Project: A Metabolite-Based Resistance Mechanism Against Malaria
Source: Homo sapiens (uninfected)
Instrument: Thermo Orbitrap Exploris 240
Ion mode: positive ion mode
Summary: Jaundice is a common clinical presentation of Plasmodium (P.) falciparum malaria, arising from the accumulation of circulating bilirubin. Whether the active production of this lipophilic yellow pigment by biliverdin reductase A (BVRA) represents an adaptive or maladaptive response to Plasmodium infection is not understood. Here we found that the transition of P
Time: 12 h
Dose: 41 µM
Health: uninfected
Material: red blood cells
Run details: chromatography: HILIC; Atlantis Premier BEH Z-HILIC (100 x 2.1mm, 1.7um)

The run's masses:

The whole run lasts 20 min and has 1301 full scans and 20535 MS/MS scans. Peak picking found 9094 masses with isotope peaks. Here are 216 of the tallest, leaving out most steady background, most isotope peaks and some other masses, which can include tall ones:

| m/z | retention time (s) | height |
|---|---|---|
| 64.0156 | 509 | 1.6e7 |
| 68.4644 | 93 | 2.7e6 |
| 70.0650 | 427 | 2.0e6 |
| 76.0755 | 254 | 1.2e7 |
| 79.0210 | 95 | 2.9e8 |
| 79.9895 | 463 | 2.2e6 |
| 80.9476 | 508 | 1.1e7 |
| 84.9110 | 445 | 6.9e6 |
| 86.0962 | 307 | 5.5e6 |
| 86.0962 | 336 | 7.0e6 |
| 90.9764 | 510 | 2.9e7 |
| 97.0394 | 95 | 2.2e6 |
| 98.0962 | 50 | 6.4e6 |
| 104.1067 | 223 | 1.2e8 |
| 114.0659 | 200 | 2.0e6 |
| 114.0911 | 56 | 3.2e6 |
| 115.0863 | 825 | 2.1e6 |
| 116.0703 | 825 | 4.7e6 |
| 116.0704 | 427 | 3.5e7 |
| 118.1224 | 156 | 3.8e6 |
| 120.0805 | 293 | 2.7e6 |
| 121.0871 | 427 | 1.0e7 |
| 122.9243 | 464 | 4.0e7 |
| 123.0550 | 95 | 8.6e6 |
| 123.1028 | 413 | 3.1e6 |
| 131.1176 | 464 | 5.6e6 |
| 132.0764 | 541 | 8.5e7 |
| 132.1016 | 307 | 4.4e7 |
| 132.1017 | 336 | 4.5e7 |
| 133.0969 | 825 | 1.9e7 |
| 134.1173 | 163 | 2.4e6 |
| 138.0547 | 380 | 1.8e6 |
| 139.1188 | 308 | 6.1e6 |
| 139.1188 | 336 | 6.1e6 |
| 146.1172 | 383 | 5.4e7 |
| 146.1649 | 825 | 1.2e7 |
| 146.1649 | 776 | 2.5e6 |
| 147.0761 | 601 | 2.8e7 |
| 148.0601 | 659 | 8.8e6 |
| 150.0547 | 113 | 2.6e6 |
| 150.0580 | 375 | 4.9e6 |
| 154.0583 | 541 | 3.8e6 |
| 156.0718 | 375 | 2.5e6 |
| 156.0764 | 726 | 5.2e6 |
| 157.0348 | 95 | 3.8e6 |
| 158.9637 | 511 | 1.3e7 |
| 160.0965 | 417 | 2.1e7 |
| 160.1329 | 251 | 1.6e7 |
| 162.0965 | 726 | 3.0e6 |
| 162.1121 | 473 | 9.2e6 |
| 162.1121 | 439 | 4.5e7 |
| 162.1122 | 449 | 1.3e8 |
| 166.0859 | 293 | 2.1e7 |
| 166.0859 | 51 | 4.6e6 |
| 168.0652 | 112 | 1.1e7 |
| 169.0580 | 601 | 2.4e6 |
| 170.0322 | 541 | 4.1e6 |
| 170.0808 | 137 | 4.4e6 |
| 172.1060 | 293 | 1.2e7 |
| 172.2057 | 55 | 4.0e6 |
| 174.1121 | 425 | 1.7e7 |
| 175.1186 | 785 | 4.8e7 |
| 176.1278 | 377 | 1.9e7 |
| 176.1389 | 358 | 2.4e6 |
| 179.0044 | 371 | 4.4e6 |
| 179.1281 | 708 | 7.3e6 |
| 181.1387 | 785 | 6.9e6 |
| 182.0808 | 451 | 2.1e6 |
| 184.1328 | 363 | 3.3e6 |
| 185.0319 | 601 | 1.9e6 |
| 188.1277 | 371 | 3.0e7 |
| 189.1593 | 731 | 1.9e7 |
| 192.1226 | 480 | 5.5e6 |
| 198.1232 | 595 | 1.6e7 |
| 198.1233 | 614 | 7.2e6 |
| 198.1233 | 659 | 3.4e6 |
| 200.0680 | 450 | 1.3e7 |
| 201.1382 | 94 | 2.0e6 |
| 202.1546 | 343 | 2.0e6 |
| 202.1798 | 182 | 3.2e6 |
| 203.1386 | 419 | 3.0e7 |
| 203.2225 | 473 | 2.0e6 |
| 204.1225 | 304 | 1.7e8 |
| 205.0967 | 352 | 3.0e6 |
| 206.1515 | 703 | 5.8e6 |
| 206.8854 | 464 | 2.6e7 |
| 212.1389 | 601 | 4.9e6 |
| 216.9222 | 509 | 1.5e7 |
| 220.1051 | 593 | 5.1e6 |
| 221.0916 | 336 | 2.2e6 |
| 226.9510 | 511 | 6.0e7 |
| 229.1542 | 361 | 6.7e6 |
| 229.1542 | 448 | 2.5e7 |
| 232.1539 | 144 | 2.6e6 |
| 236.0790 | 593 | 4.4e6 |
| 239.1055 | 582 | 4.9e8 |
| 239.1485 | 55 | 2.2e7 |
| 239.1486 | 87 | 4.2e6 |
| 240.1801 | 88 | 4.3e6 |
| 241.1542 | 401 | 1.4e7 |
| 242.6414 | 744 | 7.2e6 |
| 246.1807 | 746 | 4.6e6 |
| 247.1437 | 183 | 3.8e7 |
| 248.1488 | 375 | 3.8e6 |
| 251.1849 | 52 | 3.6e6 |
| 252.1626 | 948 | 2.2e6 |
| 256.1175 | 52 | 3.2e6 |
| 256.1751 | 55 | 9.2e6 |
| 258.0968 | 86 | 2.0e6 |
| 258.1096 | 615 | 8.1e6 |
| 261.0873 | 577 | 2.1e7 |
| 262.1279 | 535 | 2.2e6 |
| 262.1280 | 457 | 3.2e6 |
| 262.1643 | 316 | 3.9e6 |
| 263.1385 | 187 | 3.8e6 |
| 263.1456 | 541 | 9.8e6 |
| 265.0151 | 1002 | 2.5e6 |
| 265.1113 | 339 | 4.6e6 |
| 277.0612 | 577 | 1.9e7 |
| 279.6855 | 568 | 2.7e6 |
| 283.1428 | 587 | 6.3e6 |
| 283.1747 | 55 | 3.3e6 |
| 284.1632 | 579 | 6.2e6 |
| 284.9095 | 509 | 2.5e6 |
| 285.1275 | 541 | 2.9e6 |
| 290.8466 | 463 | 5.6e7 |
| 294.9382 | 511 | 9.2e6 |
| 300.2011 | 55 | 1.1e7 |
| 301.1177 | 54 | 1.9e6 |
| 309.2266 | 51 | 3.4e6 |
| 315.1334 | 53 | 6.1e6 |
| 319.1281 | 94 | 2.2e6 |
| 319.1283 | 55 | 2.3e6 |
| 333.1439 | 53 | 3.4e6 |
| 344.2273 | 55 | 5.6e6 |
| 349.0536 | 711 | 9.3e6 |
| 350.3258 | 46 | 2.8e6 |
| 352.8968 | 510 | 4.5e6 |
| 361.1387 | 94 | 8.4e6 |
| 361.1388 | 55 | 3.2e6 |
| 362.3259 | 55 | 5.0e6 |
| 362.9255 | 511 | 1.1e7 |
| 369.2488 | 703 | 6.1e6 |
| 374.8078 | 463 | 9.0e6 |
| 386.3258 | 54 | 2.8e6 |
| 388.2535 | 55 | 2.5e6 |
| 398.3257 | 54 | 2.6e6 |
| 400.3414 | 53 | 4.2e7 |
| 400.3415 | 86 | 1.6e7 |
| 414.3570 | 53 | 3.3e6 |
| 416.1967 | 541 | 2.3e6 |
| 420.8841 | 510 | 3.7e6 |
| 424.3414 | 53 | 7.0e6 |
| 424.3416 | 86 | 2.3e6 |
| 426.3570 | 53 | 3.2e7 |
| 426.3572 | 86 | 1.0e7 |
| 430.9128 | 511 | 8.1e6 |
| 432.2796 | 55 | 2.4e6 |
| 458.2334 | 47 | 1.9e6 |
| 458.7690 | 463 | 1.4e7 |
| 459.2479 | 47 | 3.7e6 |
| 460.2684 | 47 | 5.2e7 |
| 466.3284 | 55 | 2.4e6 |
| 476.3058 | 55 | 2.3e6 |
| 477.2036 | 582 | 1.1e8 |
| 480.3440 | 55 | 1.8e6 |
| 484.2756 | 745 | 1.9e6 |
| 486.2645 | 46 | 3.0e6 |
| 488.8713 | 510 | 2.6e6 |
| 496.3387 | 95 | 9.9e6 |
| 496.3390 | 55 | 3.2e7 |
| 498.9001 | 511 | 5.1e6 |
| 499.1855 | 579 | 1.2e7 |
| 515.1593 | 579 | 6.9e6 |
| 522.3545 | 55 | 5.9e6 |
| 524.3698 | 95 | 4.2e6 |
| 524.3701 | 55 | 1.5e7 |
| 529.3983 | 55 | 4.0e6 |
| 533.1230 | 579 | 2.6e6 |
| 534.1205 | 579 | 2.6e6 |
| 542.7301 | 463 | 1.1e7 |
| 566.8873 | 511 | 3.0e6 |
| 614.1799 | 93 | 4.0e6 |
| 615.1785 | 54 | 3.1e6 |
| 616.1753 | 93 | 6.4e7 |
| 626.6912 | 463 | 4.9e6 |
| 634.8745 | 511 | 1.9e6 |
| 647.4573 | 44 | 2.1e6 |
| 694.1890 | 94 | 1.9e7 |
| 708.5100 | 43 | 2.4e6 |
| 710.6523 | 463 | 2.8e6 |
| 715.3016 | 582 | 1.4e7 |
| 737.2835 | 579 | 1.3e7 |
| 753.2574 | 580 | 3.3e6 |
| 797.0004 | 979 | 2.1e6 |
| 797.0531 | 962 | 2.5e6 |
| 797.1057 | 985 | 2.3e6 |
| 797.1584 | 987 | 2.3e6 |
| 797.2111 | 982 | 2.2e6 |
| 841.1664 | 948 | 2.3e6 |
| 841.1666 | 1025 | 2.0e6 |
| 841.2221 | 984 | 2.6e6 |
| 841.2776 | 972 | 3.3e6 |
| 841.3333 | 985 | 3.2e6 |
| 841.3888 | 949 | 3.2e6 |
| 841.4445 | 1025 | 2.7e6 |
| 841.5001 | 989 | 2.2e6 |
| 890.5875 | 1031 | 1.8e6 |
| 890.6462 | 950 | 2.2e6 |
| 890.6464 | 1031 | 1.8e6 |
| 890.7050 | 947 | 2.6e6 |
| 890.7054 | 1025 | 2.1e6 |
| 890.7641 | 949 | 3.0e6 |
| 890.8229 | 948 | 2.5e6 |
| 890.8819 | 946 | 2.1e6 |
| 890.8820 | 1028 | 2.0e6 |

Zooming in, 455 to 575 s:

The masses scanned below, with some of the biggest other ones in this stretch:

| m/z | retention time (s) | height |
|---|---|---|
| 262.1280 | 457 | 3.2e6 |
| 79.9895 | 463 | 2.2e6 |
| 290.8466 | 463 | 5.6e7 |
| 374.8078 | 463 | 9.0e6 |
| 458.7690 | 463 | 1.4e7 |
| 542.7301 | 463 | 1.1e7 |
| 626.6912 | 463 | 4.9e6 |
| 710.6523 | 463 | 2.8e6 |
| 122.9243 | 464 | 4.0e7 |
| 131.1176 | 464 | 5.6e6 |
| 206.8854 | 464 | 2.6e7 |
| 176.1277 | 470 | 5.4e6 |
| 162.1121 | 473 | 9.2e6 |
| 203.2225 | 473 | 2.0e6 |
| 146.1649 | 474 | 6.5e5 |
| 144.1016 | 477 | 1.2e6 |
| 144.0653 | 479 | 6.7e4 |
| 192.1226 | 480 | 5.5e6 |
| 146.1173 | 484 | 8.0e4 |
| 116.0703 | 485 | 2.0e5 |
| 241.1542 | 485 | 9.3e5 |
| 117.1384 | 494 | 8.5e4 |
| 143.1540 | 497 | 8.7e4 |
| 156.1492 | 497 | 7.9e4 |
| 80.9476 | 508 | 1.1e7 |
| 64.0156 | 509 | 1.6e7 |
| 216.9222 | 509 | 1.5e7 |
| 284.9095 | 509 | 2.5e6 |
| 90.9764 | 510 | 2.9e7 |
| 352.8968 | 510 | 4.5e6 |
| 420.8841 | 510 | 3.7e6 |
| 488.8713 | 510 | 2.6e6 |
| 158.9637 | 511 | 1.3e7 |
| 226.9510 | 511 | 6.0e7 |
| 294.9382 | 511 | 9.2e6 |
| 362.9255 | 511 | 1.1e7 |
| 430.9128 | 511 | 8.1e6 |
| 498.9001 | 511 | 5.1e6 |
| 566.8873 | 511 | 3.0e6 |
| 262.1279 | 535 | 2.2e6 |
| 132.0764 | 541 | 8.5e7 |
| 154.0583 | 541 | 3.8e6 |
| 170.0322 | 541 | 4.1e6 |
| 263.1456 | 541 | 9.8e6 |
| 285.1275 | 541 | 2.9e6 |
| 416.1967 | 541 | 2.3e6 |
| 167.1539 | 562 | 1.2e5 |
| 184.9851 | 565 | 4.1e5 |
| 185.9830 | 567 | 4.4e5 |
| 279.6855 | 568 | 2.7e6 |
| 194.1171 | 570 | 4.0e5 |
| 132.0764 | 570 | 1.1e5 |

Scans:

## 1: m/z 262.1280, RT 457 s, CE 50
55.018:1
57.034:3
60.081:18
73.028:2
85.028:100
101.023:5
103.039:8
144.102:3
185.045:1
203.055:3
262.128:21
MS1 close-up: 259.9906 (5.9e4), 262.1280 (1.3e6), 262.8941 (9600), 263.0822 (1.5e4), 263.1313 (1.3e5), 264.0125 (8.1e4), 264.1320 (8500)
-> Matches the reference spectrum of CAR 4:1;O2: C11H19NO6, ion [M+H]+. Only the carbons, unsaturation and extra oxygens of the chain are known.
Peaks:
  57.034 C3H5O+
  60.081 C3H10N+
  73.028 C3H5O2+
  85.028 C4H5O2+
  101.023 C4H5O3+
  103.039 C4H7O3+
  144.102 C7H14NO2+
  185.045 C8H9O5+
  203.055 C8H11O6+ (loss of C3H9N)
  262.128 C11H20NO6+ (precursor)

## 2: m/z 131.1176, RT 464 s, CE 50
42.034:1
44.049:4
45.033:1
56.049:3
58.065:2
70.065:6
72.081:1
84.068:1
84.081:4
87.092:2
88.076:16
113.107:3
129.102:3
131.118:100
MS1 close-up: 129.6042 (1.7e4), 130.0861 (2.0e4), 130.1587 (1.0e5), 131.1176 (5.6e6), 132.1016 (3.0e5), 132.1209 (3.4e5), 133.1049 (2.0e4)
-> Level 2: 1-Piperazineethanol | C6H14N2O | [M+H]+ | OCCN1CCNCC1.
Peaks:
  44.049 C2H6N+ (loss of C4H9NO)
  56.049 C3H6N+ (loss of C3H9NO)
  58.065 C3H8N+ (loss of C3H7NO)
  70.065 C4H8N+ (loss of C2H7NO)
  84.081 C5H10N+ (loss of CH5NO)
  88.076 C4H10NO+ (loss of C2H5N)
  113.107 C6H13N2+ (loss of H2O)
  131.118 C6H15N2O+ (precursor)

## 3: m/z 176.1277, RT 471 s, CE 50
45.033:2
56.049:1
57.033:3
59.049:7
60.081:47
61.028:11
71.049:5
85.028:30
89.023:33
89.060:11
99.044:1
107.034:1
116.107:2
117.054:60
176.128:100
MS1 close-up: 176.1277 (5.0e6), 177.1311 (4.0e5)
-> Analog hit: Carnitine | C[N+](C)(C)CC(O)CC(=O)[O-] | [M+H]+ | delta +14.0157 | +CH2. Likely C8H17NO3, observed as [M+H]+. Treat the relationship as a lead only.
Peaks:
  57.033 C3H5O+
  60.081 C3H10N+
  61.028 C2H5O2+
  71.049 C4H7O+
  85.028 C4H5O2+
  99.044 C5H7O2+
  116.107 C6H14NO+ (loss of C2H4O2)
  117.054 C5H9O3+ (loss of C3H9N)
  176.128 C8H18NO3+ (precursor)

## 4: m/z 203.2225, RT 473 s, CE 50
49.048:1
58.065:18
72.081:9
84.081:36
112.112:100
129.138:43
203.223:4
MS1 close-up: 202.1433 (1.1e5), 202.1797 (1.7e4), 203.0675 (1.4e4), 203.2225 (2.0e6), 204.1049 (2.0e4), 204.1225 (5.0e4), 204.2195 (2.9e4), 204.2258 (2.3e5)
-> Putatively Spermine (C10H26N4, [M+H]+): C(CN)CNCCCCNCCCN.
Peaks:
  58.065 C3H8N+
  72.081 C4H10N+
  84.081 C5H10N+
  129.138 C7H17N2+ (*CCCCNCCCN)
  203.223 C10H27N4+ (precursor)

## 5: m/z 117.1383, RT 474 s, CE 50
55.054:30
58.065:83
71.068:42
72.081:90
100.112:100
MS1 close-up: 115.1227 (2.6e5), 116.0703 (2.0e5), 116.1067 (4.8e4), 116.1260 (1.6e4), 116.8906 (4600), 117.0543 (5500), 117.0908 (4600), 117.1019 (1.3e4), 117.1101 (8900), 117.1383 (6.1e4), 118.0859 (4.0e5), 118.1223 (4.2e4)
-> C6H17N2+; most likely C6H16N2 as [M+H]+. No structure assigned. Estimated probability 0.95.
Peaks:
  55.054 C4H7+
  58.065 C3H8N+ (loss of C3H9N)
  72.081 C4H10N+ (loss of C2H7N)
  100.112 C6H14N+ (loss of NH3)

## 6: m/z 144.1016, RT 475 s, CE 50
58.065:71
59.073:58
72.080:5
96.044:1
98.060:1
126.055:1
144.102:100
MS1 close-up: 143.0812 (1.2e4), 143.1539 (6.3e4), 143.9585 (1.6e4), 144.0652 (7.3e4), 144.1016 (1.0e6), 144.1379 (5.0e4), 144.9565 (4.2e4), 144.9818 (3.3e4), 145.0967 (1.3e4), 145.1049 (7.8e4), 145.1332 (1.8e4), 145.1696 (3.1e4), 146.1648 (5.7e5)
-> Composition C7H14NO2+; not identified further. Estimated probability 1.00.
Peaks:
  58.065 C3H8N+ (loss of C4H6O2)
  72.080 C4H10N+ (loss of C3H4O2)
  144.102 C7H14NO2+ (precursor)

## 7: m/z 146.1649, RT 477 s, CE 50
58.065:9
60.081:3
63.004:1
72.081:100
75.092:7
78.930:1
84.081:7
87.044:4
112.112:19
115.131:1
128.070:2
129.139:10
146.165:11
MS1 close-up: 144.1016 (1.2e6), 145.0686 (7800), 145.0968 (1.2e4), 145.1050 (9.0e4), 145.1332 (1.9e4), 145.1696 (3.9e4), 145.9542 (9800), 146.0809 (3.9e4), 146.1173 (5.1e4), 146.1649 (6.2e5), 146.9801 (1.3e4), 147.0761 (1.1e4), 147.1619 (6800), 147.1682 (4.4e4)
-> Putatively spermidine (C7H19N3, [M+H]+): NCCCCNCCCN.
Peaks:
  58.065 C3H8N+ (loss of C4H12N2)
  72.081 C4H10N+ (*CCCCN)
  75.092 C3H11N2+ (loss of C4H9N)
  129.139 C7H17N2+ (loss of NH3)
  146.165 C7H20N3+ (precursor)

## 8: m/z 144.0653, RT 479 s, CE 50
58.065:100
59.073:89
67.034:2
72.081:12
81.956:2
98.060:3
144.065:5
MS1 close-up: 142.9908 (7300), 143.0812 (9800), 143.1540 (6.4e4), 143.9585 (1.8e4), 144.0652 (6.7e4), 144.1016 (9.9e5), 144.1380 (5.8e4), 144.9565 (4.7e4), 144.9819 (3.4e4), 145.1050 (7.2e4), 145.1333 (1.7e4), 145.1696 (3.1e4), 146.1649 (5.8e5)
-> Composition C6H10NO3+; not identified further. Estimated probability 0.94.
Peaks:
  58.065 C3H8N+ (loss of C3H2O3)
  72.081 C4H10N+ (loss of C2O3)
  144.065 C6H10NO3+ (precursor)

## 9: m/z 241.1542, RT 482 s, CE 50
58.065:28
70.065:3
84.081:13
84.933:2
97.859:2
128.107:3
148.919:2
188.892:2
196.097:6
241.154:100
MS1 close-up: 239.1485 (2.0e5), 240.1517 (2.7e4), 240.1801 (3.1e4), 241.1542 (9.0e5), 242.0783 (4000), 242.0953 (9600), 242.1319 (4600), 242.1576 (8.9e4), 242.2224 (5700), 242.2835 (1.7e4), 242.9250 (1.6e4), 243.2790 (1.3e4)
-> Composition C12H21N2O3+; not identified further. Estimated probability 1.00. Class: Carboxylic acids and derivatives.
Peaks:
  58.065 C3H8N+
  70.065 C4H8N+
  84.081 C5H10N+
  128.107 C7H14NO+
  196.097 C10H14NO3+ (loss of C2H7N)
  241.154 C12H21N2O3+ (precursor)

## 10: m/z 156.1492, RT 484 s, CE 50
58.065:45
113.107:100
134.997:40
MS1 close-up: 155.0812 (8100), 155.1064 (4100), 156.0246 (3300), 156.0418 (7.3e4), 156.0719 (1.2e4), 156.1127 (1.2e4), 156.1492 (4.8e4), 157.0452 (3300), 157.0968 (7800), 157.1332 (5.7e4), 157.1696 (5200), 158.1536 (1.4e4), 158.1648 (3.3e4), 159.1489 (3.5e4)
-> C8H18N3+; most likely C8H17N3 as [M+H]+. No structure assigned. Estimated probability 0.91.
Possible structures for C8H17N3 [M+H]+ (probability):
  1-Ethyl-3-(3-dimethylaminopropyl)carbodiimide, CCN=C=NCCCN(C)C, p=39%
  none of these, p=61%
Peaks:
  58.065 C3H8N+ (loss of C5H10N2)
  113.107 C6H13N2+ (loss of C2H5N)

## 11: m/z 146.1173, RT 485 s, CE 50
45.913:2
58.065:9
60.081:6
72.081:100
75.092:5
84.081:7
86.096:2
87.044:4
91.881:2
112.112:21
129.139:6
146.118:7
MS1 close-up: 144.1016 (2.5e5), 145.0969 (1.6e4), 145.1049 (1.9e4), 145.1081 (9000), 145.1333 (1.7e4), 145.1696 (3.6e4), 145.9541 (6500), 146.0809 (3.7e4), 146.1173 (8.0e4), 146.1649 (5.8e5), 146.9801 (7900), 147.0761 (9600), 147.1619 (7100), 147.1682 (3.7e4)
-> Composition C7H16NO2+; not identified further. Estimated probability 1.00.
Peaks:
  58.065 C3H8N+ (loss of C4H8O2)
  60.081 C3H10N+ (loss of C4H6O2)
  72.081 C4H10N+ (loss of C3H6O2)
  84.081 C5H10N+ (loss of C2H6O2)
  146.118 C7H16NO2+ (precursor)

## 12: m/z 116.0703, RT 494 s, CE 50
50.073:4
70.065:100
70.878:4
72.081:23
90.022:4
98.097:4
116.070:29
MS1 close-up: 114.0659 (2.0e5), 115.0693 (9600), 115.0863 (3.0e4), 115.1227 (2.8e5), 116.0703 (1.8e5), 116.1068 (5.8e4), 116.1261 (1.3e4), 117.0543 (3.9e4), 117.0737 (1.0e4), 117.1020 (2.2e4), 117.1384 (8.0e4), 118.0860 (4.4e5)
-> [M+H]+ of C5H9NO2: Proline, O=C(O)C1CCCN1. Estimated probability 0.95. Class: Carboxylic acids and derivatives.
Possible structures for C5H9NO2 [M+H]+ (probability):
  Proline, O=C(O)C1CCCN1, p=95%
  none of these, p=5%
Peaks:
  70.065 C4H8N+ pyrrolinium (proline/pyrrolidine immonium)
  72.081 C4H10N+ (loss of CO2)
  116.070 C5H10NO2+ (precursor)

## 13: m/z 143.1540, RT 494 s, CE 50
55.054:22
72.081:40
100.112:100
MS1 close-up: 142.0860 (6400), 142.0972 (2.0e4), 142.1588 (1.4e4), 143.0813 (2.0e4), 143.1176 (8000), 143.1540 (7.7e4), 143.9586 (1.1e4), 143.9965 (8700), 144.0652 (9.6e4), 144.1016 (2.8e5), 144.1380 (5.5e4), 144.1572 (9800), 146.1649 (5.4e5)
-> Composition C8H19N2+; not identified further. Estimated probability 1.00.
Peaks:
  55.054 C4H7+ (loss of C4H12N2)
  72.081 C4H10N+ (loss of C4H9N)
  100.112 C6H14N+ (loss of C2H5N)

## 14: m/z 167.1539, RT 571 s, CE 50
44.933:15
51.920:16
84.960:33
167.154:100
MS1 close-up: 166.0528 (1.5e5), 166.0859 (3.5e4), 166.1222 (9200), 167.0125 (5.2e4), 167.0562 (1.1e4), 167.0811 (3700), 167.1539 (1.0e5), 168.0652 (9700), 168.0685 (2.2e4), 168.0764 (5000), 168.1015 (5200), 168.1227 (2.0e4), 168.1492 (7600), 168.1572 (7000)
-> Tentative composition C10H19N2+.

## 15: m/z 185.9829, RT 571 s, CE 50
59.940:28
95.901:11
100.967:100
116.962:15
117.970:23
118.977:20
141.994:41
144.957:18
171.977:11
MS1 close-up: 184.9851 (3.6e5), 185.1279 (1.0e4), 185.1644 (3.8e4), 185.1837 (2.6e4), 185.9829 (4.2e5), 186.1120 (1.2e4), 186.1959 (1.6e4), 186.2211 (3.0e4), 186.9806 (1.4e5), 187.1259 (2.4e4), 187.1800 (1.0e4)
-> Likely inorganic or metal-containing ion. Estimated probability 0.80.

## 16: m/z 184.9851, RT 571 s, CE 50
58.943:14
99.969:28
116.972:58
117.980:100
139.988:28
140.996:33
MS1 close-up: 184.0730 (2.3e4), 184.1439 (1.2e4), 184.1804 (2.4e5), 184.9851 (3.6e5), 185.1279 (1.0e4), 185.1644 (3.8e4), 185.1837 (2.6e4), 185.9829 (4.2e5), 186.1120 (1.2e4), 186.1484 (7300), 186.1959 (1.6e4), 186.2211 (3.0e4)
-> Likely inorganic or metal-containing ion. Estimated probability 0.80.

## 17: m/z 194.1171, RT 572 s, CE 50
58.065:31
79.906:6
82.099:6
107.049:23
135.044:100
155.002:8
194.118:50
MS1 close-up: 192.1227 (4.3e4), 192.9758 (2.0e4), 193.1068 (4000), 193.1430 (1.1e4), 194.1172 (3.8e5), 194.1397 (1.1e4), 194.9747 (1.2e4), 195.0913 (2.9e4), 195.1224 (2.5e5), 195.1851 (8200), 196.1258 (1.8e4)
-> Precursor loses C3H9N to 135.044. Low-mass fragments fit 107.049 C7H7O+, 58.065 C3H8N+. Formula: undetermined. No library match.

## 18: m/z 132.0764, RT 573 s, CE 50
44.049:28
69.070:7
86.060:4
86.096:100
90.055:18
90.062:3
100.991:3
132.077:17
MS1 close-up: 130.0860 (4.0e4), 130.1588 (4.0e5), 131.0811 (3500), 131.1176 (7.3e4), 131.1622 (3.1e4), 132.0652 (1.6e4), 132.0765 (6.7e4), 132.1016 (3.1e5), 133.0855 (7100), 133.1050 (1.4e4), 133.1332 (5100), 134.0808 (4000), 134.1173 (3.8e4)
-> Composition C4H10N3O2+; not identified further. Much of the strong signal is not assigned to this ion. The spectrum may be mixed.

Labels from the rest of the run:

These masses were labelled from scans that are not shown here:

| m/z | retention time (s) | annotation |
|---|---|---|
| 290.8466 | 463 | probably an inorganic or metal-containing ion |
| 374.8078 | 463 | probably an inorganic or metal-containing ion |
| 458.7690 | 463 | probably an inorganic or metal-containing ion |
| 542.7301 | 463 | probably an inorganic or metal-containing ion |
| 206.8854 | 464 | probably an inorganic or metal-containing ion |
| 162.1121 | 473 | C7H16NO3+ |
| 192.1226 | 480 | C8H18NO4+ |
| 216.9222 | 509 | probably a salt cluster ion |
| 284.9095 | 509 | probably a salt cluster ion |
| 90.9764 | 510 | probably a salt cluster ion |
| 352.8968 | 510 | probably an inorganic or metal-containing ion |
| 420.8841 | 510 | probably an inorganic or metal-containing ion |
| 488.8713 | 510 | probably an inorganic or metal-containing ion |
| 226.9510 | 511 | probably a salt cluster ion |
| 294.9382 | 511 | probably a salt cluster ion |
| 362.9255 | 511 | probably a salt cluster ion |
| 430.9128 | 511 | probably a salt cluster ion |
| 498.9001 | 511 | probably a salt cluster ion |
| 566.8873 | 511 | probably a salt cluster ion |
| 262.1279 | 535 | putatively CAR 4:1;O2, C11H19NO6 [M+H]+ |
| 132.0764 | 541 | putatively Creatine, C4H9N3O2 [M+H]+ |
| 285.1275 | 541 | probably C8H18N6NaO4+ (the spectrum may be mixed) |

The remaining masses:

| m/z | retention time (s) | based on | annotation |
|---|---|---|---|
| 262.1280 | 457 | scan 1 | putatively CAR 4:1;O2, C11H19NO6 [M+H]+ |
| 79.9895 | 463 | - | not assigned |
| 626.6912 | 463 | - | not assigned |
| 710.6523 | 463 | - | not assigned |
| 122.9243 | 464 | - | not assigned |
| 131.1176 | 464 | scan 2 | putatively 1-Piperazineethanol, C6H14N2O [M+H]+, usually a lab contaminant |
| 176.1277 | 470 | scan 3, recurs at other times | probably C8H17NO3 [M+H]+ (perhaps background, or a peak's tail) |
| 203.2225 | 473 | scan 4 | putatively Spermine, C10H26N4 [M+H]+ |
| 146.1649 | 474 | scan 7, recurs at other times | putatively spermidine, C7H19N3 [M+H]+ (perhaps background, or a peak's tail) |
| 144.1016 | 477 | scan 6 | C7H14NO2+ |
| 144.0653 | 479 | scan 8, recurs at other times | C6H10NO3+ (perhaps background, or a peak's tail) |
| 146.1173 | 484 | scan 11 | C7H16NO2+ |
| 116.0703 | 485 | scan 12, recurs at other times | Proline, C5H9NO2 [M+H]+ (perhaps background, or a peak's tail) |
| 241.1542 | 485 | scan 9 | C12H21N2O3+ |
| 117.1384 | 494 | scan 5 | probably C6H16N2 [M+H]+ |
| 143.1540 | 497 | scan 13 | C8H19N2+ |
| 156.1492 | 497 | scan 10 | probably C8H17N3 [M+H]+ |
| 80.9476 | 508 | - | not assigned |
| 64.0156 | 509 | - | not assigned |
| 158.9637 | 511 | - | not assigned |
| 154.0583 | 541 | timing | probably [M+Na]+ of the molecule that gives 132.0764 (putatively Creatine) |
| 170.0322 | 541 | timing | probably [M+K]+ of the molecule that gives 132.0764 (putatively Creatine) |
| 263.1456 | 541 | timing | probably [2M+H]+ of the molecule that gives 132.0764 (putatively Creatine) |
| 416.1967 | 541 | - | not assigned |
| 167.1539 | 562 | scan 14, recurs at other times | tentatively C10H19N2+ (perhaps background, or a peak's tail) |
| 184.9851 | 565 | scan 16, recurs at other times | probably an inorganic or metal-containing ion (perhaps background, or a peak's tail) |
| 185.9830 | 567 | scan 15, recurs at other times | probably an inorganic or metal-containing ion (perhaps background, or a peak's tail) |
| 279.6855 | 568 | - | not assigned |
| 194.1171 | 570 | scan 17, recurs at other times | not assigned (perhaps background, or a peak's tail) |
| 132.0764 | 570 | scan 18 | probably C4H10N3O2+ (the spectrum may be mixed) |

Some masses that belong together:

- At 541 s, 4 masses probably come from one molecule, putatively Creatine (C4H9N3O2): 132.0764 [M+H]+, 154.0583 [M+Na]+, 170.0322 [M+K]+ and 263.1456 [2M+H]+.